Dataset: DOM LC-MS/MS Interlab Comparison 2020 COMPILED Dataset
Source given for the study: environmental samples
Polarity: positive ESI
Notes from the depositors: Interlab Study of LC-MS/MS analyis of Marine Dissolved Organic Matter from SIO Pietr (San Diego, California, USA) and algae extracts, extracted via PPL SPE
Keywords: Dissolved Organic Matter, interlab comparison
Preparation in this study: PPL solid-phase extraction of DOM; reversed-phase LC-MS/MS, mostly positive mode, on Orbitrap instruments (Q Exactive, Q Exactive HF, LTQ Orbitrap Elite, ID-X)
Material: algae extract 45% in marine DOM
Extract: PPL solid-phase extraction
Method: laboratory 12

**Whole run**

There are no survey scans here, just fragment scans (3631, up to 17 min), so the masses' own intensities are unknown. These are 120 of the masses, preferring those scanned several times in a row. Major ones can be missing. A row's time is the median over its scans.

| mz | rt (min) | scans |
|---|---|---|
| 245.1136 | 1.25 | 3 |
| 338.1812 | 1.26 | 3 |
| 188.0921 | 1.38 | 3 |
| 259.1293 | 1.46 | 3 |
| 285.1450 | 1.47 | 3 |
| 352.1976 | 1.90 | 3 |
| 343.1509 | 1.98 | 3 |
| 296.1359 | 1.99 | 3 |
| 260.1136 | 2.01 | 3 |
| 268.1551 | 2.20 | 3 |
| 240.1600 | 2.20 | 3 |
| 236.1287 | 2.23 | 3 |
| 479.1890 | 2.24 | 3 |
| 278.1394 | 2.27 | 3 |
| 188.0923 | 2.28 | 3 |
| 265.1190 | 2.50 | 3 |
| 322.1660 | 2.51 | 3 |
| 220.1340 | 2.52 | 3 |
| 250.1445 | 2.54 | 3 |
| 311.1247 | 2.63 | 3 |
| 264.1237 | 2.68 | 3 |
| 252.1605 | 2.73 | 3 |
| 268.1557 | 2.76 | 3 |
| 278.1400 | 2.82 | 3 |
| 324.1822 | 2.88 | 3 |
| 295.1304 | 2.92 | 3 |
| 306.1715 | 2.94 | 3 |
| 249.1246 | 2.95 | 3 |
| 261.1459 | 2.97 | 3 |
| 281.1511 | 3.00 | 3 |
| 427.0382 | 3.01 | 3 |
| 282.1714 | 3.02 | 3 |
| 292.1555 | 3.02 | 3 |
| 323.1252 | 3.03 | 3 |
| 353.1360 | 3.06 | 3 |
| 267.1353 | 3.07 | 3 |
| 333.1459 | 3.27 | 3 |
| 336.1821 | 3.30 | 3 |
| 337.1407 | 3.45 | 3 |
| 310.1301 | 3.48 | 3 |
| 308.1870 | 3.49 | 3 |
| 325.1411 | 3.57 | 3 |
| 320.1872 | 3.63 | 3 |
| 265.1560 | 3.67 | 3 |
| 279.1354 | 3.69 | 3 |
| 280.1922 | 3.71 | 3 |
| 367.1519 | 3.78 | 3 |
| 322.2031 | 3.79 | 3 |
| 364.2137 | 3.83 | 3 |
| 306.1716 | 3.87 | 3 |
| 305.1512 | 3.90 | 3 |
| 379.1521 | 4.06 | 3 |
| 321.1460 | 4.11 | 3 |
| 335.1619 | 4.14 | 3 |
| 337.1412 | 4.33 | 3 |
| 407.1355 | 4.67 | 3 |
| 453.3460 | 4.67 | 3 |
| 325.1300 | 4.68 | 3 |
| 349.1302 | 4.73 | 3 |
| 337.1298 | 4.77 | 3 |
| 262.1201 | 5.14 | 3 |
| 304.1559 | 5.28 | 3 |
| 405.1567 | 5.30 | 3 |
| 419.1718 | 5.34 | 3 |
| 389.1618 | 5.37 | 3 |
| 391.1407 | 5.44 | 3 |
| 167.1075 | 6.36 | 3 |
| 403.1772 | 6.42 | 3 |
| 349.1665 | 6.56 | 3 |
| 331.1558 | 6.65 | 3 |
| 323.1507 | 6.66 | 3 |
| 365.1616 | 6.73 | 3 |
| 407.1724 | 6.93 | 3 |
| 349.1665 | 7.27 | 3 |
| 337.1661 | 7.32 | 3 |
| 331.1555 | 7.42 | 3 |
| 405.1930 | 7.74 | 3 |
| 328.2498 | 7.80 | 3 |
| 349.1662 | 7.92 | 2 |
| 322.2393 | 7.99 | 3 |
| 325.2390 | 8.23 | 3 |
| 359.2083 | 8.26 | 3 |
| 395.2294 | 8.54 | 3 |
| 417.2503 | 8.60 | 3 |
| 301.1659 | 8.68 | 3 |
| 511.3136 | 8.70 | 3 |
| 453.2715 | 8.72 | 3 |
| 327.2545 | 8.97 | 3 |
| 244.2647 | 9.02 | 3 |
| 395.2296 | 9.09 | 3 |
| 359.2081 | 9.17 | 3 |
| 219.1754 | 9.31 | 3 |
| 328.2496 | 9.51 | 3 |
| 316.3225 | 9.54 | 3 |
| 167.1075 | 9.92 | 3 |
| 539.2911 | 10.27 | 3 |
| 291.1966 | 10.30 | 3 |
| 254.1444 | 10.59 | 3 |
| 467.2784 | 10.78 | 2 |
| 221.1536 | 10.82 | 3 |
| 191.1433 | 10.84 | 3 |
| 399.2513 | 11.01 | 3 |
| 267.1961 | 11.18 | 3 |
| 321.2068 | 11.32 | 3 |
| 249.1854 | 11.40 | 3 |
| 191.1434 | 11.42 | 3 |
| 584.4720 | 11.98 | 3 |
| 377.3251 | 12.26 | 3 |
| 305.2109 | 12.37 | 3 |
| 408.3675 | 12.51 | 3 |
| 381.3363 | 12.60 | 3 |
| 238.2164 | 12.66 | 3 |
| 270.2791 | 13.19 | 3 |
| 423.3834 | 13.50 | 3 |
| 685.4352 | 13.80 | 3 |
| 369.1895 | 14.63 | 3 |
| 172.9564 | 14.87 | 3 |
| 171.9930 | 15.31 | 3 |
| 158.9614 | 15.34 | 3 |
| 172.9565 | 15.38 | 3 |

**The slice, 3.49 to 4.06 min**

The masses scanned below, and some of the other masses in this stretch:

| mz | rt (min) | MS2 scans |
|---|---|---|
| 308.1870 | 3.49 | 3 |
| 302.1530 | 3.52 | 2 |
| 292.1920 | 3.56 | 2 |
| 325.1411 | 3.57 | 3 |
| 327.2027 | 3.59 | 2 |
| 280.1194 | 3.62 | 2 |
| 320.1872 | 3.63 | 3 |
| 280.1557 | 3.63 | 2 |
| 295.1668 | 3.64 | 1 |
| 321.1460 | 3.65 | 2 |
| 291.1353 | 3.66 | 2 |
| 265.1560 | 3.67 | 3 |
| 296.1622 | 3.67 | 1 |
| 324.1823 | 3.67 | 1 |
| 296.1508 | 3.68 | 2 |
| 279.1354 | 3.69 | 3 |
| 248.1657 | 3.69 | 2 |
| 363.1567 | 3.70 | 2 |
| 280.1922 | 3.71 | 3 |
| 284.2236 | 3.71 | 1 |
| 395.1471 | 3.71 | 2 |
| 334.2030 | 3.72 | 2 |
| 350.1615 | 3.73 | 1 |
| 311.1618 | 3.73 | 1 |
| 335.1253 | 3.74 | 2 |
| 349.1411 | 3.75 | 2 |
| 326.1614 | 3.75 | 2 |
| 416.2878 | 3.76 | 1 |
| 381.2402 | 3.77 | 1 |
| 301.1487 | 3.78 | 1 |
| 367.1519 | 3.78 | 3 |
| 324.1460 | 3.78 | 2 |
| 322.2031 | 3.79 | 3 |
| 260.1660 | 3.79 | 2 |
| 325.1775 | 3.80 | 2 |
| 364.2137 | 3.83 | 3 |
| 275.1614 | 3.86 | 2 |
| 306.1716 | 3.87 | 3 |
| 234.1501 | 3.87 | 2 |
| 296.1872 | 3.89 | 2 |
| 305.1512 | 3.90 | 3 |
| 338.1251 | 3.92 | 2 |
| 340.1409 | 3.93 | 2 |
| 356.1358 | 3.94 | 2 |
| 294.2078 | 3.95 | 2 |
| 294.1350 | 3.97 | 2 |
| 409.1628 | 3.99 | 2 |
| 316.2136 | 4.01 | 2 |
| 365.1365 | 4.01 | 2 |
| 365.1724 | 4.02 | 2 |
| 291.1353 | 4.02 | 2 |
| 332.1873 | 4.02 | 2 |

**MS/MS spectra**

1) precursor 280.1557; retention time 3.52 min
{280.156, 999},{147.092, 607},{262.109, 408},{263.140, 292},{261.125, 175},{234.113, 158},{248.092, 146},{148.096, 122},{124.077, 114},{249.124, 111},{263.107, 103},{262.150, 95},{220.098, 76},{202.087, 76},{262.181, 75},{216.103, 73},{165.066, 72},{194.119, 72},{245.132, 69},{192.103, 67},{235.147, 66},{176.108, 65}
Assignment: Ion formula probably C15H22NO4+.

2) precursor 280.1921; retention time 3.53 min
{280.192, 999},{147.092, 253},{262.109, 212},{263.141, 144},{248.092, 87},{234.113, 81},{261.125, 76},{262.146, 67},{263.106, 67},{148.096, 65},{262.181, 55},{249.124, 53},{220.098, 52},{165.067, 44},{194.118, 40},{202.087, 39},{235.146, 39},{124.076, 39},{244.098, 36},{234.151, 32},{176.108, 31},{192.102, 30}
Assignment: Ion formula probably C16H26NO3+. This scan alone may not settle the call.

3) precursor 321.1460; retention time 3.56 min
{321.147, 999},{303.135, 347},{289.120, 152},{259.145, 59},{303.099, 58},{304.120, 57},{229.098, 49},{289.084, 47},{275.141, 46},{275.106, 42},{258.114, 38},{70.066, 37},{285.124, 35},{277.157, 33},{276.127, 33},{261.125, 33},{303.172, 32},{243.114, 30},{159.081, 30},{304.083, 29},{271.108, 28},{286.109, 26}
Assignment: Ion formula C16H21N2O5+; adduct and structure open. (p = 0.99).
Peak assignments:
321.147 precursor
304.120 C16H18NO5+ (NH3 lost)
303.135 C16H19N2O4+ (H2O lost)
289.120 C15H17N2O4+ (CH4O lost)
286.109 C16H16NO4+ (H2O + NH3 lost)
285.124 C16H17N2O3+ (2 H2O lost)
277.157 C15H21N2O3+ (CO2 lost)
275.141 C15H19N2O3+ (CH2O2 lost)
275.106 C14H15N2O4+ (C2H6O lost)
271.108 C15H15N2O3+
261.125 C14H17N2O3+ (C2H4O2 lost)
259.145 C15H19N2O2+ (CH2O3 lost)
258.114 C15H16NO3+ (CH5NO2 lost)
243.114 C14H15N2O2+ (C2H6O3 lost)
229.098 C13H13N2O2+ (C3H8O3 lost)
159.081 C11H11O+ (C5H10N2O4 lost)
70.066 C4H8N+

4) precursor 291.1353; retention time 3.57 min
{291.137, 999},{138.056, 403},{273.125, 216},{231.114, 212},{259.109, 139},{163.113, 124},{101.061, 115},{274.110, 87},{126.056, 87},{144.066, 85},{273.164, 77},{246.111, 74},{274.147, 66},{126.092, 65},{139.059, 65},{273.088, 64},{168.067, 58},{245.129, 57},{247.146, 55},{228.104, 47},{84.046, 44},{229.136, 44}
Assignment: Ion formula C15H19N2O4+; adduct and structure open. (p = 0.99).
Peak assignments:
291.137 precursor
274.110 C15H16NO4+ (NH3 lost)
273.125 C15H17N2O3+ (H2O lost)
259.109 C14H15N2O3+ (CH4O lost)
247.146 C14H19N2O2+ (CO2 lost)
245.129 C14H17N2O2+ (CH2O2 lost)
231.114 C13H15N2O2+ (C2H4O2 lost)
229.136 C14H17N2O+ (CH2O3 lost)
228.104 C14H14NO2+ (CH5NO2 lost)
168.067 C8H10NO3+ (C7H9NO lost)
163.113 C11H15O+ (C4H4N2O3 lost)
144.066 C6H10NO3+ (C9H9NO lost)
138.056 C7H8NO2+ (C8H11NO2 lost)
126.092 C7H12NO+ (C8H7NO3 lost)
126.056 C6H8NO2+ (C9H11NO2 lost)
101.061 C5H9O2+ (C10H10N2O2 lost)
84.046 C4H6NO+

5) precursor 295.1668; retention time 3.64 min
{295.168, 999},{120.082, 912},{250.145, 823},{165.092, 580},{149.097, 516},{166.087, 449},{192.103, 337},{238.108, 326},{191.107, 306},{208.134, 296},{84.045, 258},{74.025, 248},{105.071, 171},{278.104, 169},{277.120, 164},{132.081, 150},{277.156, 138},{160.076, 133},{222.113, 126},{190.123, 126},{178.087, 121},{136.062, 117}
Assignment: C15H23N2O4+; most likely C15H22N2O4 as [M+H]+. No structure assigned. (p = 0.79).
Peak assignments:
295.168 precursor
277.156 C15H21N2O3+ (H2O lost)
250.145 C14H20NO3+ (CH3NO lost)
238.108 C12H16NO4+ (C3H7N lost)
222.113 C12H16NO3+ (C3H7NO lost)
208.134 C12H18NO2+ (C3H5NO2 lost)
192.103 C11H14NO2+ (C4H9NO2 lost)
191.107 C12H15O2+ (C3H8N2O2 lost)
190.123 C12H16NO+ (C3H7NO3 lost)
178.087 C10H12NO2+ (C5H11NO2 lost)
166.087 C9H12NO2+ (C6H11NO2 lost)
165.092 C10H13O2+ (C5H10N2O2 lost)
160.076 C10H10NO+ (C5H13NO3 lost)
149.097 C10H13O+ (C5H10N2O3 lost)
136.062 C4H10NO4+ (C11H13N lost)
132.081 C9H10N+ (C6H13NO4 lost)
120.082 C8H10N+ (C7H13NO4 lost)
105.071 C8H9+ (C7H14N2O4 lost)
84.045 C4H6NO+
74.025 C2H4NO2+

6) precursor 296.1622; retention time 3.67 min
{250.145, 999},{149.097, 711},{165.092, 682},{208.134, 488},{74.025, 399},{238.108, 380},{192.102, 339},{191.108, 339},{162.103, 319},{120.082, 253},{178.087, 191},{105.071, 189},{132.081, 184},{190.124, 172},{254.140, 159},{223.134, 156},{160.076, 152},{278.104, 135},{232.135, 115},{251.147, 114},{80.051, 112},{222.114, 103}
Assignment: Small ions: 162.103 C9H12N3+, 132.081 C9H10N+, 120.082 C8H10N+, 105.071 C8H9+, 80.051 C5H6N+, 74.025 C2H4NO2+. Commonly read as 120.082 (phenylalanine immonium), though other structures fit. Ranked ion formulas (unconfirmed): C14H22N3O4+ 0.46. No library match.

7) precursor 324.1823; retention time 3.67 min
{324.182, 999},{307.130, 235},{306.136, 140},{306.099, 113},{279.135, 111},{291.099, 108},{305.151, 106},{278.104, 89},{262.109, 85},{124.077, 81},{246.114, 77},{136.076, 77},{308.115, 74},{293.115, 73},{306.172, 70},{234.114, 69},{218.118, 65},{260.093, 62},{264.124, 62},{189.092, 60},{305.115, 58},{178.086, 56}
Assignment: Ion formula probably C17H26NO5+. Another ion of the same compound would help confirm this.

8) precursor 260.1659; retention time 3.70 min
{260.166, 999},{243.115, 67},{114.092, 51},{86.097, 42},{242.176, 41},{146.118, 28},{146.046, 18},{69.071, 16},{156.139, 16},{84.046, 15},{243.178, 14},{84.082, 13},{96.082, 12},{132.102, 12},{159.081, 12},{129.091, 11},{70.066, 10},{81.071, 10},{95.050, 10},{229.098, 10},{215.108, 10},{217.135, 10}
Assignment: Ion formula probably C16H22NO2+. (p = 0.84).
Peak assignments:
260.166 precursor
215.108 C14H15O2+ (C2H7N lost)
159.081 C11H11O+ (C5H11NO lost)
156.139 C9H18NO+ (C7H4O lost)
146.118 C7H16NO2+ (C9H6 lost)
132.102 C6H14NO2+ (C10H8 lost)
129.091 C7H13O2+ (C9H9N lost)
114.092 C6H12NO+ (C10H10O lost)
96.082 C6H10N+ (C10H12O2 lost)
95.050 C6H7O+ (C10H15NO lost)
86.097 C5H12N+ (C11H10O2 lost)
84.082 C5H10N+ (C11H12O2 lost)
84.046 C4H6NO+ (C12H16O lost)
81.071 C6H9+ (C10H13NO2 lost)
70.066 C4H8N+ (C12H14O2 lost)
69.071 C5H9+ (C11H13NO2 lost)

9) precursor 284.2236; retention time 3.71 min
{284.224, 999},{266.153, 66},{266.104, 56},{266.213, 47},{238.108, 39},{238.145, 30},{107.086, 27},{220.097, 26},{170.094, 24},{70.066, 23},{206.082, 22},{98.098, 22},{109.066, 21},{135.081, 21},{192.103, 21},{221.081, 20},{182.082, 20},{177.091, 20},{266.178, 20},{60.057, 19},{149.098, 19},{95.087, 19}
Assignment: Losses from the precursor: H2O to 266.213. Small ions: 109.066 C7H9O+, 107.086 C8H11+, 98.098 C6H12N+, 95.087 C7H11+, 70.066 C4H8N+. Commonly read as 70.066 (proline immonium), though other structures fit. No formula scored well. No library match.

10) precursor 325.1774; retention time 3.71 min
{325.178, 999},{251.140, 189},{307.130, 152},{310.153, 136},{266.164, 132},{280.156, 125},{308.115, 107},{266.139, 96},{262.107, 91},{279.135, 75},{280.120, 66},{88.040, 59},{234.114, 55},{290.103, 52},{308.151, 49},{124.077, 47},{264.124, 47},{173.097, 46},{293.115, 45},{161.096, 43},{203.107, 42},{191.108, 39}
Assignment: Ion formula probably C16H25N2O5+. (p = 0.69).
Peak assignments:
325.178 precursor
310.153 C15H22N2O5+•
308.151 C16H22NO5+ (NH3 lost)
280.156 C15H22NO4+ (CH3NO lost)
280.120 C14H18NO5+ (C2H7N lost)
279.135 C14H19N2O4+ (C2H6O lost)
266.164 C14H22N2O3+•
266.139 C14H20NO4+ (C2H5NO lost)
264.124 C14H18NO4+ (C2H7NO lost)
262.107 C14H16NO4+
251.140 C13H19N2O3+ (C3H6O2 lost)
234.114 C13H16NO3+ (C3H9NO2 lost)
191.108 C12H15O2+ (C4H10N2O3 lost)
173.097 C12H13O+ (C4H12N2O4 lost)
161.096 C11H13O+ (C5H12N2O4 lost)
124.077 C7H10NO+
88.040 C3H6NO2+

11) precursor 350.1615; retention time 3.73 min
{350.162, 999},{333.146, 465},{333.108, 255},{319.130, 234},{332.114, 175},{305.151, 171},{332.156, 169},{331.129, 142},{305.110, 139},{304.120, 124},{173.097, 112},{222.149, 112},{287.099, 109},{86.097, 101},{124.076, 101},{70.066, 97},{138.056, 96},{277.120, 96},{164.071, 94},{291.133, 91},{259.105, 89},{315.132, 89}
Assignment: Losses from the precursor: C2H6O to 304.120. Small ions: 86.097 C5H12N+, 70.066 C4H8N+. Commonly read as 86.097 (leucine or isoleucine immonium), 70.066 (proline immonium), though other structures fit. No formula scored well. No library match.

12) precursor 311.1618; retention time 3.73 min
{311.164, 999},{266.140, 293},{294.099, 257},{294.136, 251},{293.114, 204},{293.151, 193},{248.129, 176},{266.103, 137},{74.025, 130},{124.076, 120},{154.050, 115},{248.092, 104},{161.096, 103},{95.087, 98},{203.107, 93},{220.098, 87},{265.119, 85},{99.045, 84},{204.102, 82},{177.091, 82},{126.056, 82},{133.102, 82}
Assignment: Ion formula probably C15H23N2O5+. (p = 0.82).
Peak assignments:
311.164 precursor
294.136 C15H20NO5+ (NH3 lost)
293.151 C15H21N2O4+ (H2O lost)
266.140 C14H20NO4+ (CH3NO lost)
266.103 C13H16NO5+ (C2H7N lost)
265.119 C13H17N2O4+ (C2H6O lost)
248.129 C14H18NO3+ (CH5NO2 lost)
248.092 C13H14NO4+
220.098 C12H14NO3+ (C3H9NO2 lost)
204.102 C12H14NO2+ (C3H9NO3 lost)
203.107 C13H15O2+ (C2H8N2O3 lost)
177.091 C11H13O2+ (C4H10N2O3 lost)
161.096 C11H13O+ (C4H10N2O4 lost)
154.050 C7H8NO3+ (C8H15NO2 lost)
126.056 C6H8NO2+ (C9H15NO3 lost)
124.076 C7H10NO+ (C8H13NO4 lost)
99.045 C5H7O2+
95.087 C7H11+
74.025 C2H4NO2+

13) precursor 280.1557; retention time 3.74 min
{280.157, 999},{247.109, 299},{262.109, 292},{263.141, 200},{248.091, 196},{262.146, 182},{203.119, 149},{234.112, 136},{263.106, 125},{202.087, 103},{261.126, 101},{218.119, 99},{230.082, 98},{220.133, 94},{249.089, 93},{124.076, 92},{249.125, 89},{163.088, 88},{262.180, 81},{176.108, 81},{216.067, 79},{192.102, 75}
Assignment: Ion formula probably C15H22NO4+.

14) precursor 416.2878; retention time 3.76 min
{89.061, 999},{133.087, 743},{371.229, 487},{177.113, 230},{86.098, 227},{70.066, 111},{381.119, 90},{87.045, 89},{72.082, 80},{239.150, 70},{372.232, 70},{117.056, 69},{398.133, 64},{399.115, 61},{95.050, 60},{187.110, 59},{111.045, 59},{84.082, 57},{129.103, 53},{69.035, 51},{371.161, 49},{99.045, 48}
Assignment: Ion formula probably C18H42NO9+. (p = 0.84). Class: Organooxygen compounds.
Peak assignments:
371.229 C16H35O9+ (C2H7N lost)
239.150 C10H23O6+ (C8H19NO3 lost)
177.113 C8H17O4+
117.056 C5H9O3+
111.045 C6H7O2+
99.045 C5H7O2+
95.050 C6H7O+
89.061 C4H9O2+
87.045 C4H7O2+
69.035 C4H5O+

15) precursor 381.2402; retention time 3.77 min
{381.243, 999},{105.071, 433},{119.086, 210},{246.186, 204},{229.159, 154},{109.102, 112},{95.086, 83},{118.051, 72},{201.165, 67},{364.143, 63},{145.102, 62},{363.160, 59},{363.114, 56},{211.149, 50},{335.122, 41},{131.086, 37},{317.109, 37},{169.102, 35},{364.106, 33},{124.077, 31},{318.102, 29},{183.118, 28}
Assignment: Small ions: 169.102 C13H13+, 145.102 C11H13+, 131.086 C10H11+, 124.077 C7H10NO+, 119.086 C9H11+, 118.051 C4H8NO3+, 109.102 C8H13+, 105.071 C8H9+, 95.086 C7H11+. Ranked ion formulas (unconfirmed): C20H33N2O5+ 0.35. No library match.

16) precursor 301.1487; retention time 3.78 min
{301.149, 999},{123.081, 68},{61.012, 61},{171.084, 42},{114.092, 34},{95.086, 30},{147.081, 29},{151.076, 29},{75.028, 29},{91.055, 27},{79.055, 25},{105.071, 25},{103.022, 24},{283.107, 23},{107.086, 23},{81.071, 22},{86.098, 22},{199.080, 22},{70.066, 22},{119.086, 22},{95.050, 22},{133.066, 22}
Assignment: Small ions: 119.086 C9H11+, 114.092 C6H12NO+, 107.086 C8H11+, 105.071 C8H9+, 95.086 C7H11+, 95.050 C6H7O+, 91.055 C7H7+, 86.098 C5H12N+, 81.071 C6H9+, 79.055 C6H7+, 70.066 C4H8N+. Commonly read as 91.055 (benzyl or tropylium), 86.098 (leucine or isoleucine immonium), 70.066 (proline immonium), though other structures fit. No formula scored well. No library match.

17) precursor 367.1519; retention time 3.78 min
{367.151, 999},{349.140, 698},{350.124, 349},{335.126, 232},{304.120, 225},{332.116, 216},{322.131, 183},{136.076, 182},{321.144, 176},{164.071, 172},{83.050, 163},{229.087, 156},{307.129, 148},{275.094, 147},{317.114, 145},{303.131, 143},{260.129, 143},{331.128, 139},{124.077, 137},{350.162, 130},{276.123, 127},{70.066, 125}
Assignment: Ion formula probably C17H23N2O7+. This scan alone may not settle the call. (p = 0.77).
Peak assignments:
367.151 precursor
350.124 C17H20NO7+ (NH3 lost)
349.140 C17H21N2O6+ (H2O lost)
335.126 C16H19N2O6+ (CH4O lost)
332.116 C17H18NO6+ (H2O + NH3 lost)
322.131 C16H20NO6+ (CH3NO lost)
317.114 C16H17N2O5+
304.120 C16H18NO5+ (CH5NO2 lost)
303.131 C13H21NO7+•
275.094 C15H15O5+ (C2H8N2O2 lost)
260.129 C15H18NO3+ (C2H5NO4 lost)
229.087 C14H13O3+ (C3H10N2O4 lost)
164.071 C9H10NO2+
136.076 C8H10NO+
124.077 C7H10NO+
83.050 C5H7O+
70.066 C4H8N+

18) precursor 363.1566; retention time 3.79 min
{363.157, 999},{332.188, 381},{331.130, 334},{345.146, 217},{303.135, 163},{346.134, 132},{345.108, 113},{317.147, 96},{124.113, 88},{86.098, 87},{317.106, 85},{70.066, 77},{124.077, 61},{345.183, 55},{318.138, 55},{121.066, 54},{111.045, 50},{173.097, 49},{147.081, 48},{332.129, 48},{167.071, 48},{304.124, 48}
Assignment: Ion formula probably C18H23N2O6+. This scan alone may not settle the call. (p = 0.79).
Peak assignments:
363.157 precursor
345.146 C18H21N2O5+ (H2O lost)
331.130 C17H19N2O5+ (CH4O lost)
303.135 C16H19N2O4+ (C2H4O2 lost)
173.097 C12H13O+ (C6H10N2O5 lost)
167.071 C9H11O3+ (C9H12N2O3 lost)
147.081 C10H11O+
124.113 C8H14N+
124.077 C7H10NO+
121.066 C8H9O+
111.045 C6H7O2+
86.098 C5H12N+
70.066 C4H8N+

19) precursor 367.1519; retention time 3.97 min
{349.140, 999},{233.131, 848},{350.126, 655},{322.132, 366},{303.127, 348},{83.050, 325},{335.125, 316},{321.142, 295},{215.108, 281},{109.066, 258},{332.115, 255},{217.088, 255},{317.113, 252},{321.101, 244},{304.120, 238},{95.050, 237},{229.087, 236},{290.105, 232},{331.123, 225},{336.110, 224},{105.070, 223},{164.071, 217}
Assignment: Ion formula probably C17H23N2O7+. (p = 0.83).
Peak assignments:
350.126 C17H20NO7+ (NH3 lost)
349.140 C17H21N2O6+ (H2O lost)
336.110 C16H18NO7+ (CH5N lost)
335.125 C16H19N2O6+ (CH4O lost)
332.115 C17H18NO6+ (H2O + NH3 lost)
322.132 C16H20NO6+ (CH3NO lost)
321.101 C16H17O7+ (CH6N2 lost)
304.120 C16H18NO5+ (CH5NO2 lost)
290.105 C15H16NO5+ (C2H7NO2 lost)
233.131 C13H17N2O2+ (C4H6O5 lost)
229.087 C14H13O3+ (C3H10N2O4 lost)
217.088 C13H13O3+ (C4H10N2O4 lost)
215.108 C14H15O2+ (C3H8N2O5 lost)
164.071 C9H10NO2+
109.066 C7H9O+
105.070 C8H9+
95.050 C6H7O+
83.050 C5H7O+

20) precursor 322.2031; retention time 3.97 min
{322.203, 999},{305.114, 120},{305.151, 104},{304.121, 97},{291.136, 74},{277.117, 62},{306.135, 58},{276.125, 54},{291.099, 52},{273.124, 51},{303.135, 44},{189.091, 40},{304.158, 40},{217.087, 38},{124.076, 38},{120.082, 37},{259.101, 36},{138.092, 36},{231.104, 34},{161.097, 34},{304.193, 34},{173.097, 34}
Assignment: Ion formula probably C18H28NO4+.

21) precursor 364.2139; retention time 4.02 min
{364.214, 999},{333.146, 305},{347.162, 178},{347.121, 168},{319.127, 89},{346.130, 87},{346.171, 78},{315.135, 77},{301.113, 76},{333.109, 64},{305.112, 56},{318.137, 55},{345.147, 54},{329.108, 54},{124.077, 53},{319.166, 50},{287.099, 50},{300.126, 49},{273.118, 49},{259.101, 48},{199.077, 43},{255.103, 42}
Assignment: Ion formula probably C20H30NO5+.

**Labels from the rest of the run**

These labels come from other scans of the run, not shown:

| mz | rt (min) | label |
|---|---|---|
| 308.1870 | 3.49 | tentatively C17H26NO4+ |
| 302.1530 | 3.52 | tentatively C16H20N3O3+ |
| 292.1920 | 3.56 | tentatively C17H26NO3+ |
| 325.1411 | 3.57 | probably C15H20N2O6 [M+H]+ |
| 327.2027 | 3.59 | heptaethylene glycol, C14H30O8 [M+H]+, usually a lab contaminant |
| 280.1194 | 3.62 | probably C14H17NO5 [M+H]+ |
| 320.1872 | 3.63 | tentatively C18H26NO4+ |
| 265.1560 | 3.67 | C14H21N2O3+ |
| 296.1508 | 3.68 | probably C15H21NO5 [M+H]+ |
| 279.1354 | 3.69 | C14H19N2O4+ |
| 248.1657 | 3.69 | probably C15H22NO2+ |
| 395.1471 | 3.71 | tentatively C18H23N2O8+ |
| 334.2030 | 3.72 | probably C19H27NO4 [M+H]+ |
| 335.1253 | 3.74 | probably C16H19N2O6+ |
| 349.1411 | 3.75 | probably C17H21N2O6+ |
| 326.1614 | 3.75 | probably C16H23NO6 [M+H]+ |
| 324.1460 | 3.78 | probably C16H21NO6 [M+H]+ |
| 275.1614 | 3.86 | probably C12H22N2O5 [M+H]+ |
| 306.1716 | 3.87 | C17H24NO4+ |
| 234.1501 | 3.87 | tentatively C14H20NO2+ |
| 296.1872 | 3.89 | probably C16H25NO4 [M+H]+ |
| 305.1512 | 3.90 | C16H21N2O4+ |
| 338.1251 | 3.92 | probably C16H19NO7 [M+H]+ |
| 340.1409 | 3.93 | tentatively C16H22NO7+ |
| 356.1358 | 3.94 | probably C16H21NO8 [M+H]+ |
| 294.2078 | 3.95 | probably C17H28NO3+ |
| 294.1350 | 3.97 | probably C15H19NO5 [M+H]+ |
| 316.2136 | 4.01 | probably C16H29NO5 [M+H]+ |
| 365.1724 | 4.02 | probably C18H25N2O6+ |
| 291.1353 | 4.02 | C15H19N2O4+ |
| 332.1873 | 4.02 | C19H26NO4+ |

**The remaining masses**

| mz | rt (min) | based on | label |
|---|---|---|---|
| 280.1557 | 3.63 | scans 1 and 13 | tentatively C15H22NO4+ |
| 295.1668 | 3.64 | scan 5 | probably C15H22N2O4 [M+H]+ |
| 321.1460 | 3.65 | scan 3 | C16H21N2O5+ |
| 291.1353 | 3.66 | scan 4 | C15H19N2O4+ |
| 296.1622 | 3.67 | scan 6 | unknown |
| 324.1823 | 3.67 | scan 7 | tentatively C17H26NO5+ |
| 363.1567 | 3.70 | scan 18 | tentatively C18H23N2O6+ |
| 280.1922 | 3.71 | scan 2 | tentatively C16H26NO3+ |
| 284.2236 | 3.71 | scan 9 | unknown |
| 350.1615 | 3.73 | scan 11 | unknown |
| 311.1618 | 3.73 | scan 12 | tentatively C15H23N2O5+ |
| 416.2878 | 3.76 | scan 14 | tentatively C18H42NO9+, in a PEG-type series, so probably a contaminant |
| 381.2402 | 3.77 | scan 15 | unknown |
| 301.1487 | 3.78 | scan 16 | unknown |
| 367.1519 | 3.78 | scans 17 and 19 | tentatively C17H23N2O7+ |
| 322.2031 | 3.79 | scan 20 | tentatively C18H28NO4+ |
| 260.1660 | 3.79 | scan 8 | tentatively C16H22NO2+ |
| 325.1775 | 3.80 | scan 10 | tentatively C16H25N2O5+ |
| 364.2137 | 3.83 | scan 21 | tentatively C20H30NO5+ |
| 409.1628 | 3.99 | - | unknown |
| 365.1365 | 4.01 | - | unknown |